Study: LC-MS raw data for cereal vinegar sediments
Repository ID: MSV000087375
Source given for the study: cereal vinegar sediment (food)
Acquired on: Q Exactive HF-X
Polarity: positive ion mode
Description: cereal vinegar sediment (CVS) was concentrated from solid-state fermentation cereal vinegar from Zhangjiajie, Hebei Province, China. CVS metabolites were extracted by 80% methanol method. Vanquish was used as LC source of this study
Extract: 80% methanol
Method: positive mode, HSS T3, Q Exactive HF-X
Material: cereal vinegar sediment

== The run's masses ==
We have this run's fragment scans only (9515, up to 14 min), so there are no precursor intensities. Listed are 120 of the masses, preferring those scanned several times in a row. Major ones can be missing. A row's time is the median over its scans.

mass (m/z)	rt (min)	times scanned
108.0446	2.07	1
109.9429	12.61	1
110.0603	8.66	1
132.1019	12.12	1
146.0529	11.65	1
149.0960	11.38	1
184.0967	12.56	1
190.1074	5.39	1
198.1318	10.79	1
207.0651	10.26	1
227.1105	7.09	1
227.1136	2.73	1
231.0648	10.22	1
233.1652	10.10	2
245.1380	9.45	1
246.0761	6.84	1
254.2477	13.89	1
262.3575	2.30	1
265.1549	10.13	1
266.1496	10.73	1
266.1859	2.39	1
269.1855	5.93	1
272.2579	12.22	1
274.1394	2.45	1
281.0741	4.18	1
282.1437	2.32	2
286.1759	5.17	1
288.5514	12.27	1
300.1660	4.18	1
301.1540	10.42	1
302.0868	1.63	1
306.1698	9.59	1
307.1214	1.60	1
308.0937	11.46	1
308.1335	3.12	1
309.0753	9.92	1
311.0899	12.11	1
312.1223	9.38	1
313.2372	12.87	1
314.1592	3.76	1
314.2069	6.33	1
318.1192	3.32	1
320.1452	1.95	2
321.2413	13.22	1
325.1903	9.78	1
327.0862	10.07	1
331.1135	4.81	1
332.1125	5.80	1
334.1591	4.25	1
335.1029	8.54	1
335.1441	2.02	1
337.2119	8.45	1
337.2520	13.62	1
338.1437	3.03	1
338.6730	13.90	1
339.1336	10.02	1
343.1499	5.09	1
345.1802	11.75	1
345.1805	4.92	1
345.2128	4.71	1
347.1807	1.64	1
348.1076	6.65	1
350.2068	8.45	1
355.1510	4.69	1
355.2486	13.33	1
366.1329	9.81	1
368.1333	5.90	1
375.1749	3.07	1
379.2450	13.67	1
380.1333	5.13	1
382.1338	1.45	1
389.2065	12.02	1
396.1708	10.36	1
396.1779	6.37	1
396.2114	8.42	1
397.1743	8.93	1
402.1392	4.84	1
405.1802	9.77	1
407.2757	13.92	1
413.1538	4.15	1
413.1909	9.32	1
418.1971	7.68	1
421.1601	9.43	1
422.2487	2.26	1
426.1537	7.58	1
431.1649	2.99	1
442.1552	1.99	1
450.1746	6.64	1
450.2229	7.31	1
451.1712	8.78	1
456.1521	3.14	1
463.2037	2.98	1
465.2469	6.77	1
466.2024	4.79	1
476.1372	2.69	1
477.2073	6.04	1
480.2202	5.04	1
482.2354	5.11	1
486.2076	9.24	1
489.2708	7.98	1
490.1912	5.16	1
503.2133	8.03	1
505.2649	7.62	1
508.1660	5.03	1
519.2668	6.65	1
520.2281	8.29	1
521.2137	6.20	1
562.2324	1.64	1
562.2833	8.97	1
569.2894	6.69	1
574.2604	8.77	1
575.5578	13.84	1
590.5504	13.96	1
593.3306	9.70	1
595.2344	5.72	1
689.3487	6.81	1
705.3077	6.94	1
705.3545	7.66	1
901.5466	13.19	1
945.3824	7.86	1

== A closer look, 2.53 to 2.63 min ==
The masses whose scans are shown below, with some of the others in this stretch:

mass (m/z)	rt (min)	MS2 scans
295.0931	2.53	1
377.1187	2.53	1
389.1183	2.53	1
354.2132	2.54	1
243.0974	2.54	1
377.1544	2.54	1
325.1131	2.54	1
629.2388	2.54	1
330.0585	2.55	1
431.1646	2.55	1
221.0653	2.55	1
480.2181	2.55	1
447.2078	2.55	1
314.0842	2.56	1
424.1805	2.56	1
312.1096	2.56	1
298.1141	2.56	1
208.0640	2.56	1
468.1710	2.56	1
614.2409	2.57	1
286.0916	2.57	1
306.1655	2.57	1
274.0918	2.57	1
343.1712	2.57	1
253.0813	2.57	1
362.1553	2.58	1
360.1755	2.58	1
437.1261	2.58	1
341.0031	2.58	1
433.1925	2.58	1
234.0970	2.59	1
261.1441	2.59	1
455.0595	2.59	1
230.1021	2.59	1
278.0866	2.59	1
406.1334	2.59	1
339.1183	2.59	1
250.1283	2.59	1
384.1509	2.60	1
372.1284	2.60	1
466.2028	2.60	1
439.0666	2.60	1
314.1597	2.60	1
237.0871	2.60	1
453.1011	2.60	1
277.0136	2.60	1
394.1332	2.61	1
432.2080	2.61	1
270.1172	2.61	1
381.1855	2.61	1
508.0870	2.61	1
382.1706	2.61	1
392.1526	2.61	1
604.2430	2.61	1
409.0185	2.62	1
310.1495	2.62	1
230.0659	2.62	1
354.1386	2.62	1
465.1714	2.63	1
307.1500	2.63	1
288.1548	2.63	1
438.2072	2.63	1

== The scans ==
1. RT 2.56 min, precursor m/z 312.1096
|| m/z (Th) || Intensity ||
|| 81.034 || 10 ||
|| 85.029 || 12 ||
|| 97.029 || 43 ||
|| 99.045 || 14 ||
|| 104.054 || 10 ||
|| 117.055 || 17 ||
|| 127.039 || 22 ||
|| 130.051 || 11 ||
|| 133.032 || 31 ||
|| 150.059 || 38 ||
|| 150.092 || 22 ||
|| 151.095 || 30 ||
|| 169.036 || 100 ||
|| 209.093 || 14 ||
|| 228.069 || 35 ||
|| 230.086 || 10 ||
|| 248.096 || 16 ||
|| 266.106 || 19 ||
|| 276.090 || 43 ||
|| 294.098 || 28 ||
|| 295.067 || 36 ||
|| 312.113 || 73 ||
Mass differences fit 2 H2O to 276.090, CH2O2 to 266.106, C6H10O5 to 150.059. Small ions: 130.051 C5H8NO3+, 127.039 C6H7O3+, 117.055 C5H9O3+, 99.045 C5H7O2+, 97.029 C5H5O2+, 85.029 C4H5O2+, 81.034 C5H5O+. Formula: undetermined. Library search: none.

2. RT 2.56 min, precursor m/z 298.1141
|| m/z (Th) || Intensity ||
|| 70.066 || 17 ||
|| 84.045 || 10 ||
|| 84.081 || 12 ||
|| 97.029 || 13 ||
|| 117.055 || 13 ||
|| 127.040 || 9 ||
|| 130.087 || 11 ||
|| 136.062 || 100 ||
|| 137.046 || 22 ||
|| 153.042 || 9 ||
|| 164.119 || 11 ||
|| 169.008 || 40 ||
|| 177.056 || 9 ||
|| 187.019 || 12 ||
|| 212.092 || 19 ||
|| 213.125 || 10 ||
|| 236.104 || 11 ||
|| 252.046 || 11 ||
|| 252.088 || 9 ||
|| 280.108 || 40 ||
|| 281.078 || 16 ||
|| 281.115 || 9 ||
Mass differences fit C6H10O5 to 136.062. Small ions: 137.046 C5H5N4O+, 136.062 C5H6N5+, 130.087 C6H12NO2+, 117.055 C5H9O3+, 97.029 C5H5O2+, 84.081 C5H10N+, 84.045 C4H6NO+, 70.066 C4H8N+. Often a marker: 136.062 (protonated adenine), 70.066 (proline immonium); isomers are possible. Formula: undetermined. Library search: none.

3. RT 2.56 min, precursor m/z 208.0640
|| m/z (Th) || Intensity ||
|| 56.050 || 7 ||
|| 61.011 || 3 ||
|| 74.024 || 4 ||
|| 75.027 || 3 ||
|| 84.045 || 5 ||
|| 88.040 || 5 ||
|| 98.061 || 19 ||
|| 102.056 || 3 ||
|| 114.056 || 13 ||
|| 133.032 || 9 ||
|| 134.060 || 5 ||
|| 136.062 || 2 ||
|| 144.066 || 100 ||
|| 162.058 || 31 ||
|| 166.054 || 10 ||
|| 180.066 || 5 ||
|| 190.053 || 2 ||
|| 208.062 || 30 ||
Likely formula C7H13NO4S ([M+H]+, ion C7H14NO4S+). (p = 0.98).
Structure candidates for C7H13NO4S [M+H]+, most likely first: 23% N-Acetylmethionine sulfoxide, CC(=O)NC(CCS(C)=O)C(=O)O; 77% not listed
Peak formulas, by exact mass: 56.050 C3H6N+; 74.024 C2H4NO2+; 84.045 C4H6NO+; 88.040 C3H6NO2+; 98.061 C5H8NO+; 114.056 C5H8NO2+ (loss of C2H6O2S); 133.032 C5H9O2S+ (loss of C2H5NO2); 144.066 C6H10NO3+ (loss of CH4OS); 162.058 C6H12NO2S+ (loss of CH2O2); 166.054 C5H12NO3S+ (loss of C2H2O)

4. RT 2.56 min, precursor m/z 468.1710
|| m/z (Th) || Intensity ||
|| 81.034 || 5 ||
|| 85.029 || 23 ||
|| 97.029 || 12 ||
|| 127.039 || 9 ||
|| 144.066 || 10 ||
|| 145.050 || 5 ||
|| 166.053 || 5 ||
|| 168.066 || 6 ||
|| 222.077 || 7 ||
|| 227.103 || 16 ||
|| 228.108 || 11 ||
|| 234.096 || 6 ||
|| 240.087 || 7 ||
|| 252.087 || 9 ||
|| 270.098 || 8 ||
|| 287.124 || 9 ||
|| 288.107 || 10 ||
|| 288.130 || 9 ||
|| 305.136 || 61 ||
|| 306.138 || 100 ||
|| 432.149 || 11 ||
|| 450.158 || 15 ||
Best ion formula, uncertain: C18H30NO13+. This ion alone may not settle the call.

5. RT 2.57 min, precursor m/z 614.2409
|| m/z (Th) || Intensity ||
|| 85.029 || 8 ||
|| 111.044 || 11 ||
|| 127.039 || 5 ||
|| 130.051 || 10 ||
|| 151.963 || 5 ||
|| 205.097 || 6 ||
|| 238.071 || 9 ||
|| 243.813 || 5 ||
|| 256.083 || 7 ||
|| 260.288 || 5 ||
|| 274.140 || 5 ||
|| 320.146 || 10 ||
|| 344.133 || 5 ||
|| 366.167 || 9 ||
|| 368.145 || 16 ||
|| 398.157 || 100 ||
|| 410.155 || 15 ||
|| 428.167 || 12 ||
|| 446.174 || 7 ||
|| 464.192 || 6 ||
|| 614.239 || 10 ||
Small ions: 130.051 C5H8NO3+, 111.044 C6H7O2+, 85.029 C4H5O2+. Formula: undetermined. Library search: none.

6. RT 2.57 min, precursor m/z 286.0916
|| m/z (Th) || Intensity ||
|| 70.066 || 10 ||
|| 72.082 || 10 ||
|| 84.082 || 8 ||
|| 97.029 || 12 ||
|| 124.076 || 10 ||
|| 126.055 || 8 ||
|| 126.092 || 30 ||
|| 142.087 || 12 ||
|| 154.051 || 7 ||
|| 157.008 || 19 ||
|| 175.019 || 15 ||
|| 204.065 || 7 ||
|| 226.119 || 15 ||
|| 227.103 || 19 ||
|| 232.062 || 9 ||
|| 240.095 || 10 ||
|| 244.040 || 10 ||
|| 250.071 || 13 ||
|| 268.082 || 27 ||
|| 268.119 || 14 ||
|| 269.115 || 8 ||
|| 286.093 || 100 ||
Best ion formula, uncertain: C12H16NO7+. (p = 0.82).
Peak formulas, by exact mass: 70.066 C4H8N+; 72.082 C4H10N+; 84.082 C5H10N+; 97.029 C5H5O2+; 124.076 C7H10NO+; 126.055 C6H8NO2+; 126.092 C7H12NO+; 142.087 C7H12NO2+; 154.051 C7H8NO3+; 232.062 C12H10NO4+ (loss of 3 H2O); 250.071 C12H12NO5+ (loss of 2 H2O); 268.082 C12H14NO6+ (loss of H2O); 286.093 C12H16NO7+ (precursor)

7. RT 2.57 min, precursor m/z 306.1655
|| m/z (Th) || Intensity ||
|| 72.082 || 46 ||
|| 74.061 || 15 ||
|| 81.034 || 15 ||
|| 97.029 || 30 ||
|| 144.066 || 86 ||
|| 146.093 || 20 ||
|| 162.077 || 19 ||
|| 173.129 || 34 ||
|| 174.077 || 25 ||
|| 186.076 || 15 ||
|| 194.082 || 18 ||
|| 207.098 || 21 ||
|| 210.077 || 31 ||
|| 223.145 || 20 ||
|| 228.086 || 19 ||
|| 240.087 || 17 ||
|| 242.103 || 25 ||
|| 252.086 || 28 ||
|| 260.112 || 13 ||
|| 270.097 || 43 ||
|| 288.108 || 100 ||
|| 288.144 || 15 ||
Ion formula C12H24N3O6+; adduct and structure open. This ion alone may not settle the call. (p = 0.94).
Peak formulas, by exact mass: 72.082 C4H10N+; 74.061 C3H8NO+; 81.034 C5H5O+; 97.029 C5H5O2+; 144.066 C6H10NO3+; 146.093 C5H12N3O2+; 162.077 C6H12NO4+; 173.129 C8H17N2O2+; 174.077 C7H12NO4+; 186.076 C8H12NO4+; 194.082 C10H12NO3+; 207.098 C7H15N2O5+ (loss of C5H9NO); 210.077 C10H12NO4+; 242.103 C11H16NO5+

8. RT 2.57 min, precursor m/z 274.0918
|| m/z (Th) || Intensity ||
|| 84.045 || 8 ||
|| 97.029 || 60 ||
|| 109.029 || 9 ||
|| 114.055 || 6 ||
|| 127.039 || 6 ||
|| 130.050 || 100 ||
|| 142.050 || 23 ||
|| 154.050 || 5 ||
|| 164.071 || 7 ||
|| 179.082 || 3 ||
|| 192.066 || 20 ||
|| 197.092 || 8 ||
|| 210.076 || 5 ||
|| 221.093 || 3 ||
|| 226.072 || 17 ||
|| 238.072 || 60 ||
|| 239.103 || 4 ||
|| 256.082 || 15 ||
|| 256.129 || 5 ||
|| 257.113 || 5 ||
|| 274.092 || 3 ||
Ion formula C11H16NO7+; adduct and structure open. (p = 0.99). Class: Carboxylic acids and derivatives.
Peak formulas, by exact mass: 84.045 C4H6NO+; 97.029 C5H5O2+; 109.029 C6H5O2+; 114.055 C5H8NO2+; 127.039 C6H7O3+; 130.050 C5H8NO3+; 142.050 C6H8NO3+; 154.050 C7H8NO3+; 164.071 C9H10NO2+; 192.066 C10H10NO3+; 210.076 C10H12NO4+ (loss of CH2O2 + H2O); 226.072 C10H12NO5+ (loss of CH4O2); 238.072 C11H12NO5+ (loss of 2 H2O); 256.082 C11H14NO6+ (loss of H2O); 274.092 C11H16NO7+ (precursor)

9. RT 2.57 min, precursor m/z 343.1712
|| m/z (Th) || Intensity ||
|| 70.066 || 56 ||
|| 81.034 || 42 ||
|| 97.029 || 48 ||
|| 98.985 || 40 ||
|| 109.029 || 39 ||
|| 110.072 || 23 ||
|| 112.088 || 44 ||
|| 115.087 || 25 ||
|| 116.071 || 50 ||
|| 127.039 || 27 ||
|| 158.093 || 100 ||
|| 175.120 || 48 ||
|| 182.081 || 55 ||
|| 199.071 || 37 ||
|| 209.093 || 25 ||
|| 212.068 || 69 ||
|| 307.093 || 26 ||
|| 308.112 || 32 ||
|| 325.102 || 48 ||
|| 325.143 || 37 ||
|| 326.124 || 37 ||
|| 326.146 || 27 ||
Mass differences fit NH3 to 326.146. Small ions: 158.093 C6H12N3O2+, 127.039 C6H7O3+, 116.071 C5H10NO2+, 115.087 C5H11N2O+, 112.088 C5H10N3+, 110.072 C5H8N3+, 109.029 C6H5O2+, 97.029 C5H5O2+, 81.034 C5H5O+, 70.066 C4H8N+. Often a marker: 110.072 (histidine immonium), 70.066 (proline immonium); isomers are possible. Formula: undetermined. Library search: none.

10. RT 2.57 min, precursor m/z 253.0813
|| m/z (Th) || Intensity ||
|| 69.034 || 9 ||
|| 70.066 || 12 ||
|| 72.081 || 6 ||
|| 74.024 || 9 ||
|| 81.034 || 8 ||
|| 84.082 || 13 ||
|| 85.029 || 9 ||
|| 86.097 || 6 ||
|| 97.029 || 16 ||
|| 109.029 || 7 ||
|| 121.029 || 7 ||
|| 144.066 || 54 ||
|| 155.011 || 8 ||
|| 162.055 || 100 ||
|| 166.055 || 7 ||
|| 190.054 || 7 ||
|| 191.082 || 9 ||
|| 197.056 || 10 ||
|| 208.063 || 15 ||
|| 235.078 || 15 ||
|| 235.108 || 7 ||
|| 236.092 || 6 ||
Ion formula C11H13N2O5+; adduct and structure open. (p = 1.00).
Peak formulas, by exact mass: 69.034 C4H5O+; 70.066 C4H8N+; 74.024 C2H4NO2+; 81.034 C5H5O+; 84.082 C5H10N+; 85.029 C4H5O2+; 97.029 C5H5O2+; 109.029 C6H5O2+; 121.029 C7H5O2+; 144.066 C6H10NO3+; 162.055 C9H8NO2+ (loss of C2H5NO3); 191.082 C10H11N2O2+ (loss of CH2O3); 197.056 C8H9N2O4+ (loss of C3H4O)

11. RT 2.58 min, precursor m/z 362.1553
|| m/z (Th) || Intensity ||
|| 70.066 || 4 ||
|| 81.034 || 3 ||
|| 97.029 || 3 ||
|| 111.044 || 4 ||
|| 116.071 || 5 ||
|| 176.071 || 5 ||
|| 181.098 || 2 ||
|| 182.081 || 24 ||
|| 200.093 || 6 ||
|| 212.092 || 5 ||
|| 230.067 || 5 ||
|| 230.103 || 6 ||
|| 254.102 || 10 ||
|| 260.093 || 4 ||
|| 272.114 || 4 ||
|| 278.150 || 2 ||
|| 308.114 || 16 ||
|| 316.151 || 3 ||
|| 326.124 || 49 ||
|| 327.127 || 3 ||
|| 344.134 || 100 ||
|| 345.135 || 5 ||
Ion formula C14H24N3O8+; adduct and structure open. This ion alone may not settle the call. Much of the strong signal is not assigned to this ion.

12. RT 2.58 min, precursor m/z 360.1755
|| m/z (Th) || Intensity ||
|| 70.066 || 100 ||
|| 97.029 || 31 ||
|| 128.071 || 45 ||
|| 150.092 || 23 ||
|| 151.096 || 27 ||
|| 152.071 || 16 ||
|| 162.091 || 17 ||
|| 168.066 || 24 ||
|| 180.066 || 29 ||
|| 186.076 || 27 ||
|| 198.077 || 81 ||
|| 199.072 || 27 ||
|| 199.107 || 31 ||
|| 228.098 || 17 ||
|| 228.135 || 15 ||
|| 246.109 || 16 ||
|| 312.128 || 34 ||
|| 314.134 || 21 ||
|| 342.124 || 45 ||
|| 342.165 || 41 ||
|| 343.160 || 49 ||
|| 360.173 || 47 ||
Mass differences fit C5H8O4 to 228.135. Small ions: 150.092 C9H12NO+, 128.071 C6H10NO2+, 97.029 C5H5O2+, 70.066 C4H8N+. Often a marker: 70.066 (proline immonium); isomers are possible. Formula: undetermined. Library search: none.

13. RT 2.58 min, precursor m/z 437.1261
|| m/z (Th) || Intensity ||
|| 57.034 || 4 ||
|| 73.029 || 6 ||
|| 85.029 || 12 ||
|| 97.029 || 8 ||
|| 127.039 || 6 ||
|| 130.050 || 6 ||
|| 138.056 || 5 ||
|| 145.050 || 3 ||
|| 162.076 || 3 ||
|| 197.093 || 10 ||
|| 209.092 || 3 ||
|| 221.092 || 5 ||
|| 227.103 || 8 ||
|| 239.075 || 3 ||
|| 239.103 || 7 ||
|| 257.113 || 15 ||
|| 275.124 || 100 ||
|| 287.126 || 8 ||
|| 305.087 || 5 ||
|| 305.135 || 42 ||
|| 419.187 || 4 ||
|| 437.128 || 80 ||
Small ions: 130.050 C5H8NO3+, 127.039 C6H7O3+, 97.029 C5H5O2+, 85.029 C4H5O2+, 73.029 C3H5O2+. Formula: undetermined. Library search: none.

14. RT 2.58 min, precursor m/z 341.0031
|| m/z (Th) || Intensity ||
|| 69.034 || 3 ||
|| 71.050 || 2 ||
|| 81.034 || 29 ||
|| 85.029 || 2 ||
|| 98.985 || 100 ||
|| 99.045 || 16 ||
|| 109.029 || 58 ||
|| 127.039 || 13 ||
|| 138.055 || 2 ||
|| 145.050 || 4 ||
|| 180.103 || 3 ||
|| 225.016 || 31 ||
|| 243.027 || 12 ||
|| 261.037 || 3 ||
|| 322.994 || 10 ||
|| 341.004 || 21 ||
Likely formula C6H14O12P2 ([M+H]+, ion C6H15O12P2+). (p = 0.98).
Structure candidates for C6H14O12P2 [M+H]+, most likely first: 16% 1,6-di-O-phosphono-fructose, O=C(COP(=O)(O)O)C(O)C(O)C(O)COP(=O)(O)O; 14% Fosfructose, O=P(O)(O)OCC1OC(O)(COP(=O)(O)O)C(O)C1O; 9% 1D-Myo-inositol 1,3-bisphosphate, O=P(O)(O)OC1C(O)C(O)C(O)C(OP(=O)(O)O)C1O; 7% Glucose-1,6-diphosphate, O=P(O)(O)OCC1OC(OP(=O)(O)O)C(O)C(O)C1O; 4% O=P(O)(O)OCC1OC(O)C(OP(=O)(O)O)C(O)C1O (in silico); 50% not listed
Peak formulas, by exact mass: 81.034 C5H5O+; 98.985 H4O4P+; 99.045 C5H7O2+; 109.029 C6H5O2+; 127.039 C6H7O3+; 145.050 C6H9O4+; 243.027 C6H12O8P+ (loss of H3PO4); 322.994 C6H13O11P2+ (loss of H2O); 341.004 C6H15O12P2+ (precursor)

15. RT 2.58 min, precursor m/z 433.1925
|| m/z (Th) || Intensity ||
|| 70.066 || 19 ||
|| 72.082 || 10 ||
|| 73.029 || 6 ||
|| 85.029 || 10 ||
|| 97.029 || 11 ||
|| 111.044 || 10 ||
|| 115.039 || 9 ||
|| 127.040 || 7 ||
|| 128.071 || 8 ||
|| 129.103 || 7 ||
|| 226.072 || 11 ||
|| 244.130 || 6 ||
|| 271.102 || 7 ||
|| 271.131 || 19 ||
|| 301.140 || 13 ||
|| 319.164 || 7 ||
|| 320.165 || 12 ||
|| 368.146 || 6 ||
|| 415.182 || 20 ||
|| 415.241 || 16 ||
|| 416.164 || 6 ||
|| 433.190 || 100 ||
Small ions: 129.103 C6H13N2O+, 128.071 C6H10NO2+, 127.040 C6H7O3+, 115.039 C5H7O3+, 111.044 C6H7O2+, 97.029 C5H5O2+, 85.029 C4H5O2+, 73.029 C3H5O2+, 72.082 C4H10N+, 70.066 C4H8N+. Often a marker: 70.066 (proline immonium); isomers are possible. Formula: undetermined. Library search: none.

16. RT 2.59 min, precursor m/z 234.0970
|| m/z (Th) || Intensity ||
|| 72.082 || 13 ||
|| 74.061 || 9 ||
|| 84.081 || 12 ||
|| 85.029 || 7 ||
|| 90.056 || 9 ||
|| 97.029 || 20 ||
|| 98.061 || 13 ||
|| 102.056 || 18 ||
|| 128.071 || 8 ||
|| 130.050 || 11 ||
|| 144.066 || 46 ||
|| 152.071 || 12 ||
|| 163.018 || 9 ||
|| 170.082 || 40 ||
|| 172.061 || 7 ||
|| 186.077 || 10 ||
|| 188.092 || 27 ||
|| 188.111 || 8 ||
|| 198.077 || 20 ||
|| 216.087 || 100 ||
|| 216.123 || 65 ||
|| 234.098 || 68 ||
Tentatively CC(NC(C=O)C(O)C(O)C(O)CO)C(=O)O or a related isomer (C9H17NO7, [M+H-H2O]+). (p = 0.55).
Structure candidates for C9H17NO7 [M+H-H2O]+, most likely first: 36% CC(NC(C=O)C(O)C(O)C(O)CO)C(=O)O; 64% not listed
Peak formulas, by exact mass: 72.082 C4H10N+; 74.061 C3H8NO+; 84.081 C5H10N+; 85.029 C4H5O2+; 90.056 C3H8NO2+; 97.029 C5H5O2+; 98.061 C5H8NO+; 102.056 C4H8NO2+; 128.071 C6H10NO2+; 130.050 C5H8NO3+; 144.066 C6H10NO3+ (loss of C3H6O3); 152.071 C8H10NO2+; 170.082 C8H12NO3+ (loss of CH2O2 + H2O); 172.061 C7H10NO4+ (loss of C2H6O2); 186.077 C8H12NO4+ (loss of CH4O2); 188.092 C8H14NO4+ (loss of CH2O2); 198.077 C9H12NO4+ (loss of 2 H2O); 216.087 C9H14NO5+ (loss of H2O); 234.098 C9H16NO6+ (precursor)

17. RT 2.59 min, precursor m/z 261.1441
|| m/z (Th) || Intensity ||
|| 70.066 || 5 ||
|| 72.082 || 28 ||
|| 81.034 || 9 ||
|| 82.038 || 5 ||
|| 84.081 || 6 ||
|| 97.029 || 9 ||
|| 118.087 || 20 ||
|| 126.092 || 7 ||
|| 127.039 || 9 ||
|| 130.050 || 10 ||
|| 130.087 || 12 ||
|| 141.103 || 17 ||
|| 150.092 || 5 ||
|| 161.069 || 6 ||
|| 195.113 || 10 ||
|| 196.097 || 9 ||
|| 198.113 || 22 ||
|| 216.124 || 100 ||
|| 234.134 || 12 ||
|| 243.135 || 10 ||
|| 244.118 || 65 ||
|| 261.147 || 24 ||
Ion formula C11H21N2O5+; adduct and structure open. (p = 0.96).
Peak formulas, by exact mass: 70.066 C4H8N+; 72.082 C4H10N+; 81.034 C5H5O+; 84.081 C5H10N+; 97.029 C5H5O2+; 118.087 C5H12NO2+; 126.092 C7H12NO+; 127.039 C6H7O3+; 130.050 C5H8NO3+; 130.087 C6H12NO2+; 141.103 C7H13N2O+; 150.092 C9H12NO+; 195.113 C10H15N2O2+; 196.097 C10H14NO3+; 198.113 C10H16NO3+ (loss of CH5NO2); 216.124 C10H18NO4+ (loss of CH3NO); 234.134 C10H20NO5+ (loss of HCN); 243.135 C11H19N2O4+ (loss of H2O); 244.118 C11H18NO5+ (loss of NH3); 261.147 C11H21N2O5+ (precursor)

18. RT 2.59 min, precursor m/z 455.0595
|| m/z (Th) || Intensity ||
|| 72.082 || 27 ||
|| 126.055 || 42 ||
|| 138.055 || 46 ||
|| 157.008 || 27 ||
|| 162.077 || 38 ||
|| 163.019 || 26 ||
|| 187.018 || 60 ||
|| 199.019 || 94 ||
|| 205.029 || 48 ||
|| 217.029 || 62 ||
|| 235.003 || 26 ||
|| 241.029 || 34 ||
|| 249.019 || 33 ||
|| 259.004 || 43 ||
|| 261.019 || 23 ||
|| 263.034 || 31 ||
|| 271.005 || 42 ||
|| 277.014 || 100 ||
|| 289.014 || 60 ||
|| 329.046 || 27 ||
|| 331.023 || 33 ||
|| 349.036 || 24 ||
Small ions: 138.055 C7H8NO2+, 126.055 C6H8NO2+, 72.082 C4H10N+. Formula: undetermined. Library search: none.

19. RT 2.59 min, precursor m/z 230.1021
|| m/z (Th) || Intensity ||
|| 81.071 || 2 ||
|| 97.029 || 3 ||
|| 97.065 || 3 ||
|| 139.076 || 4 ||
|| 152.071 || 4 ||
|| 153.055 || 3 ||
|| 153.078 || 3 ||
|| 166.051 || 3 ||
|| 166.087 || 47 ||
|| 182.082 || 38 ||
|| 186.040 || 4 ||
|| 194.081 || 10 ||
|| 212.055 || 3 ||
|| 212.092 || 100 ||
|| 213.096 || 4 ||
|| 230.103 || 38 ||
Ion formula C10H16NO5+; adduct and structure open. (p = 1.00).
Peak formulas, by exact mass: 152.071 C8H10NO2+ (loss of C2H6O3); 166.087 C9H12NO2+ (loss of CH2O2 + H2O); 182.082 C9H12NO3+ (loss of CH4O2); 194.081 C10H12NO3+ (loss of 2 H2O); 212.092 C10H14NO4+ (loss of H2O); 230.103 C10H16NO5+ (precursor)

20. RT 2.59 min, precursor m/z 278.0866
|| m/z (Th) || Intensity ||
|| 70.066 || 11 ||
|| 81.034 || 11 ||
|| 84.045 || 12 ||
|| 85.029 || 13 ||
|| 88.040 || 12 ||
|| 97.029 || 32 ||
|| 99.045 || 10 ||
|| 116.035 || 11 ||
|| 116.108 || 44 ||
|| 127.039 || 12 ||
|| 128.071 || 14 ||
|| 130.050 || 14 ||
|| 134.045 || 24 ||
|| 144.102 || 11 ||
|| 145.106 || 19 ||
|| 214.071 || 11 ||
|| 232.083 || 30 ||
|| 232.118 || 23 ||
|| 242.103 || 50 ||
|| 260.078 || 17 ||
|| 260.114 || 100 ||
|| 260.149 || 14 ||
Best ion formula, uncertain: C10H16NO8+. (p = 0.83).
Peak formulas, by exact mass: 70.066 C4H8N+; 81.034 C5H5O+; 84.045 C4H6NO+; 85.029 C4H5O2+; 88.040 C3H6NO2+; 97.029 C5H5O2+; 99.045 C5H7O2+; 116.035 C4H6NO3+; 116.108 C6H14NO+; 127.039 C6H7O3+; 128.071 C6H10NO2+; 130.050 C5H8NO3+; 134.045 C4H8NO4+; 144.102 C7H14NO2+; 232.083 C9H14NO6+ (loss of CH2O2); 260.078 C10H14NO7+ (loss of H2O)

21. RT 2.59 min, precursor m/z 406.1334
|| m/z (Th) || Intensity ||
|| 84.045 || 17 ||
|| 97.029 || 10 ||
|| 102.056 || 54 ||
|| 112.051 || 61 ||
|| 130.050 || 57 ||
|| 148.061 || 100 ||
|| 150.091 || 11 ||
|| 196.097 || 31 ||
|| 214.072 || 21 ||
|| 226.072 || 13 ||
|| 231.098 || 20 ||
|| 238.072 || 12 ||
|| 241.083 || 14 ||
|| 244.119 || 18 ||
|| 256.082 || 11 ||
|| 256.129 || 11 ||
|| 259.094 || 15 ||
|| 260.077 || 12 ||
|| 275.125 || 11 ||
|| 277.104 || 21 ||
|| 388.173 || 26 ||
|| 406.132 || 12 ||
Mass differences fit C6H10O4 to 260.077, C6H12O6 to 226.072. Small ions: 130.050 C5H8NO3+, 112.051 C4H6N3O+, 102.056 C4H8NO2+, 97.029 C5H5O2+, 84.045 C4H6NO+. Often a marker: 84.045 (glutamate or glutamine fragment); isomers are possible. Formula: undetermined. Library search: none.

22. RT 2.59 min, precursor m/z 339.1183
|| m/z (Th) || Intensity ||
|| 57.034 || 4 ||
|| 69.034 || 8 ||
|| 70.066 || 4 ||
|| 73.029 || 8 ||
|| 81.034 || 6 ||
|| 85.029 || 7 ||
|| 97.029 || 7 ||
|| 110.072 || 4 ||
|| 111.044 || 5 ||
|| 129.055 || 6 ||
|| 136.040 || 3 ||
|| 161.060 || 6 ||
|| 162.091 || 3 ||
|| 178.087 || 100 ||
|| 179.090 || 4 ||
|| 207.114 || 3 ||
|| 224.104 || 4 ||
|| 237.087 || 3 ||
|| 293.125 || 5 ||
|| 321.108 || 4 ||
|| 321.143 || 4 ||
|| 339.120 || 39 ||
Small ions: 129.055 C6H9O3+, 97.029 C5H5O2+, 85.029 C4H5O2+, 81.034 C5H5O+, 73.029 C3H5O2+, 69.034 C4H5O+. Formula: undetermined. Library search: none.

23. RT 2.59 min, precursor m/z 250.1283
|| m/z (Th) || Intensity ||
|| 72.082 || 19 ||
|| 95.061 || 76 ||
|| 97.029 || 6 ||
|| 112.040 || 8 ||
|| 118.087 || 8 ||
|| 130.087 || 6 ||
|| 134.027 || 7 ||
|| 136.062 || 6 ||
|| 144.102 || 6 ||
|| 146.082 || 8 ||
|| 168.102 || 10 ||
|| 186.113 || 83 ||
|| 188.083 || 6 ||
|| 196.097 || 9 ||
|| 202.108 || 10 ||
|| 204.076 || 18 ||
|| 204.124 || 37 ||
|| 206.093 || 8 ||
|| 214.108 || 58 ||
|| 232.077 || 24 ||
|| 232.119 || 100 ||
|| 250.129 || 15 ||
Likely formula C10H19NO6 ([M+H]+, ion C10H20NO6+). (p = 0.98). Class: Carboxylic acids and derivatives.
Peak formulas, by exact mass: 72.082 C4H10N+; 97.029 C5H5O2+; 112.040 C5H6NO2+; 118.087 C5H12NO2+; 130.087 C6H12NO2+; 144.102 C7H14NO2+; 146.082 C6H12NO3+; 168.102 C9H14NO2+; 186.113 C9H16NO3+ (loss of CH2O2 + H2O); 196.097 C10H14NO3+ (loss of 3 H2O); 202.108 C9H16NO4+ (loss of CH4O2); 204.124 C9H18NO4+ (loss of CH2O2); 214.108 C10H16NO4+ (loss of 2 H2O); 232.119 C10H18NO5+ (loss of H2O); 250.129 C10H20NO6+ (precursor)

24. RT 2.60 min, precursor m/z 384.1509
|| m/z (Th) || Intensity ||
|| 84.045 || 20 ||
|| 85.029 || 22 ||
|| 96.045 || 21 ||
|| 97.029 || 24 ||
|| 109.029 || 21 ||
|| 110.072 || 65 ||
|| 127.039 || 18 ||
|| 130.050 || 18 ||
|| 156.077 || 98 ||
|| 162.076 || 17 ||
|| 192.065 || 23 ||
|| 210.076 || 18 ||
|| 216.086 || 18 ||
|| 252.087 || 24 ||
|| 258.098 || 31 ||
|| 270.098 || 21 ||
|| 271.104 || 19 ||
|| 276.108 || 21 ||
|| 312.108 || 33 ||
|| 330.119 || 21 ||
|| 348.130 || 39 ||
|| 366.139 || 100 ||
Small ions: 156.077 C6H10N3O2+, 130.050 C5H8NO3+, 110.072 C5H8N3+, 109.029 C6H5O2+, 97.029 C5H5O2+, 96.045 C5H6NO+, 85.029 C4H5O2+, 84.045 C4H6NO+. Often a marker: 110.072 (histidine immonium), 84.045 (glutamate or glutamine fragment); isomers are possible. Formula: undetermined. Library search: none.

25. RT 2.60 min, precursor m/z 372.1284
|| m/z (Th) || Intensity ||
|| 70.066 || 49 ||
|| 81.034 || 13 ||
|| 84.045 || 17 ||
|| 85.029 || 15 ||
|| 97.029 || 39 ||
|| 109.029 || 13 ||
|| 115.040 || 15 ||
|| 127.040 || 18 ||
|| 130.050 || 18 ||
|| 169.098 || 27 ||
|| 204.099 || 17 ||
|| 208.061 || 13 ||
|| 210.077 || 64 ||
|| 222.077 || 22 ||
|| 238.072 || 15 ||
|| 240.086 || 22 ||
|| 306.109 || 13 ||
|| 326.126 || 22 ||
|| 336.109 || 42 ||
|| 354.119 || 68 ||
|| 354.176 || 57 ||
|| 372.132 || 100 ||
Best ion formula, uncertain: C16H22NO9+. (p = 0.51).
Peak formulas, by exact mass: 70.066 C4H8N+; 81.034 C5H5O+; 84.045 C4H6NO+; 85.029 C4H5O2+; 97.029 C5H5O2+; 109.029 C6H5O2+; 115.040 C5H7O3+; 127.040 C6H7O3+; 130.050 C5H8NO3+; 208.061 C10H10NO4+; 210.077 C10H12NO4+; 222.077 C11H12NO4+; 238.072 C11H12NO5+; 326.126 C15H20NO7+ (loss of CH2O2); 336.109 C16H18NO7+ (loss of 2 H2O); 354.119 C16H20NO8+ (loss of H2O); 372.132 C16H22NO9+ (precursor)

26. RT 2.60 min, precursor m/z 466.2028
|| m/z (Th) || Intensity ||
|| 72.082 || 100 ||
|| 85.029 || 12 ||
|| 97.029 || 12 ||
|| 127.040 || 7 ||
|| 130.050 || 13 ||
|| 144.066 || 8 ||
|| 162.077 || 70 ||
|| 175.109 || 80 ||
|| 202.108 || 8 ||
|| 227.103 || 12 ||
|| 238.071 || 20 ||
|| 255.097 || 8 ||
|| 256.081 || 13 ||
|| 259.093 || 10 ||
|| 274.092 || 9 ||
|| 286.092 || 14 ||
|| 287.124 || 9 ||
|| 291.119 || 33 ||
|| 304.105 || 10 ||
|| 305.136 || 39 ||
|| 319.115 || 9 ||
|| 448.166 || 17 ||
Small ions: 144.066 C6H10NO3+, 130.050 C5H8NO3+, 127.040 C6H7O3+, 97.029 C5H5O2+, 85.029 C4H5O2+, 72.082 C4H10N+. Formula: undetermined. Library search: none.

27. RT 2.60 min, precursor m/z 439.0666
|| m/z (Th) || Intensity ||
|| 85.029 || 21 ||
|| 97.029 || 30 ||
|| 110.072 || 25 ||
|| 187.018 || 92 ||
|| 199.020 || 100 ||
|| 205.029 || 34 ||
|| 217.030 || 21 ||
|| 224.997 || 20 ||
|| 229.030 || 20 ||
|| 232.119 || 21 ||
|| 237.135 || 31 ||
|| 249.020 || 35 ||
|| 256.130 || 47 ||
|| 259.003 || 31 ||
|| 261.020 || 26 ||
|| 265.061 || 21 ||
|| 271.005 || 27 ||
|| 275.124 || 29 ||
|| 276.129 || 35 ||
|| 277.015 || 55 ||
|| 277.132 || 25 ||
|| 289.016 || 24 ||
Mass differences fit C6H10O5 to 277.015. Small ions: 110.072 C5H8N3+, 97.029 C5H5O2+, 85.029 C4H5O2+. Often a marker: 110.072 (histidine immonium); isomers are possible. Formula: undetermined. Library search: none.

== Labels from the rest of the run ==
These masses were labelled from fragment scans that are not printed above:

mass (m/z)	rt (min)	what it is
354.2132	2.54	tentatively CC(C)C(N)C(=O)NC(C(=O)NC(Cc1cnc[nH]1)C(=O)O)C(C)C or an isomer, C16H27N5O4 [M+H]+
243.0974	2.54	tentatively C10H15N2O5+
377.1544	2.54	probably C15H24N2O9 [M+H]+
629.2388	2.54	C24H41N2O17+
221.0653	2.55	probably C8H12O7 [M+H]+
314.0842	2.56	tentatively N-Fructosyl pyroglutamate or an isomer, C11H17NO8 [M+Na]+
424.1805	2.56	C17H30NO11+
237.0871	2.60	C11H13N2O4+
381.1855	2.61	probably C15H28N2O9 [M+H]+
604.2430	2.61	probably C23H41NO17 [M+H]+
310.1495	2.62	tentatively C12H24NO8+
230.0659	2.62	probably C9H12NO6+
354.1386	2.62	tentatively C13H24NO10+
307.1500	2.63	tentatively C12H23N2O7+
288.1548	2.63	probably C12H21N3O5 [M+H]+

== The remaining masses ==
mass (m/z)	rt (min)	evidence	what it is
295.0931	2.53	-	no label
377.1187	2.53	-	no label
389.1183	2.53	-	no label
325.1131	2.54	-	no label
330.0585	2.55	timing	probably [M+K]+ of the molecule that gives 314.0842 (tentatively N-Fructosyl pyroglutamate or an isomer)
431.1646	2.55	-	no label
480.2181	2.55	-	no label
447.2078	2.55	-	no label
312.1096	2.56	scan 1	no label
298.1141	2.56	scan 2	no label
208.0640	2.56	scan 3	probably C7H13NO4S [M+H]+
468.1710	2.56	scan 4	tentatively C18H30NO13+
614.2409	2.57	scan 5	no label
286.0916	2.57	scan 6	tentatively C12H16NO7+
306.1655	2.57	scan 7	probably C12H24N3O6+
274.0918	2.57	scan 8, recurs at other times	C11H16NO7+ (perhaps background, or a peak's tail)
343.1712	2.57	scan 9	no label
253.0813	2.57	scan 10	C11H13N2O5+
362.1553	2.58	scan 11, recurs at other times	probably C14H24N3O8+ (the spectrum may be mixed) (perhaps background, or a peak's tail)
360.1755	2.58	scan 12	no label
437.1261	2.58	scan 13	no label
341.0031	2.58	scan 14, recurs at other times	probably C6H14O12P2 [M+H]+ (perhaps background, or a peak's tail)
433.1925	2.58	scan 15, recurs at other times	no label (perhaps background, or a peak's tail)
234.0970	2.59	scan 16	tentatively CC(NC(C=O)C(O)C(O)C(O)CO)C(=O)O or an isomer, C9H17NO7 [M+H-H2O]+
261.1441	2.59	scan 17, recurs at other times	C11H21N2O5+ (perhaps background, or a peak's tail)
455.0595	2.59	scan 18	no label
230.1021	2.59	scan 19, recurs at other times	C10H16NO5+ (perhaps background, or a peak's tail)
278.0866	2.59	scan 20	tentatively C10H16NO8+
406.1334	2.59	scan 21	no label
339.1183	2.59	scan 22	no label
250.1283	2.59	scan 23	probably C10H19NO6 [M+H]+
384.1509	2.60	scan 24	no label
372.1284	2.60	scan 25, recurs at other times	tentatively C16H22NO9+ (perhaps background, or a peak's tail)
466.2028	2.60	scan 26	no label
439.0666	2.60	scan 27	no label
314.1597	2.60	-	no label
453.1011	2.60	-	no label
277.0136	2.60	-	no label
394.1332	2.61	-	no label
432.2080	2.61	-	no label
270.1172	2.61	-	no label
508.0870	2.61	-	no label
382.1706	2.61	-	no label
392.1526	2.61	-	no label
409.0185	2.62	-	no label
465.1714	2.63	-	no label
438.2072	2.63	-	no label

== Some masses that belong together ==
- At 2.56 min, 2 masses probably come from one molecule, tentatively N-Fructosyl pyroglutamate or an isomer (C11H17NO8): 314.0842 [M+Na]+ and 330.0585 [M+K]+.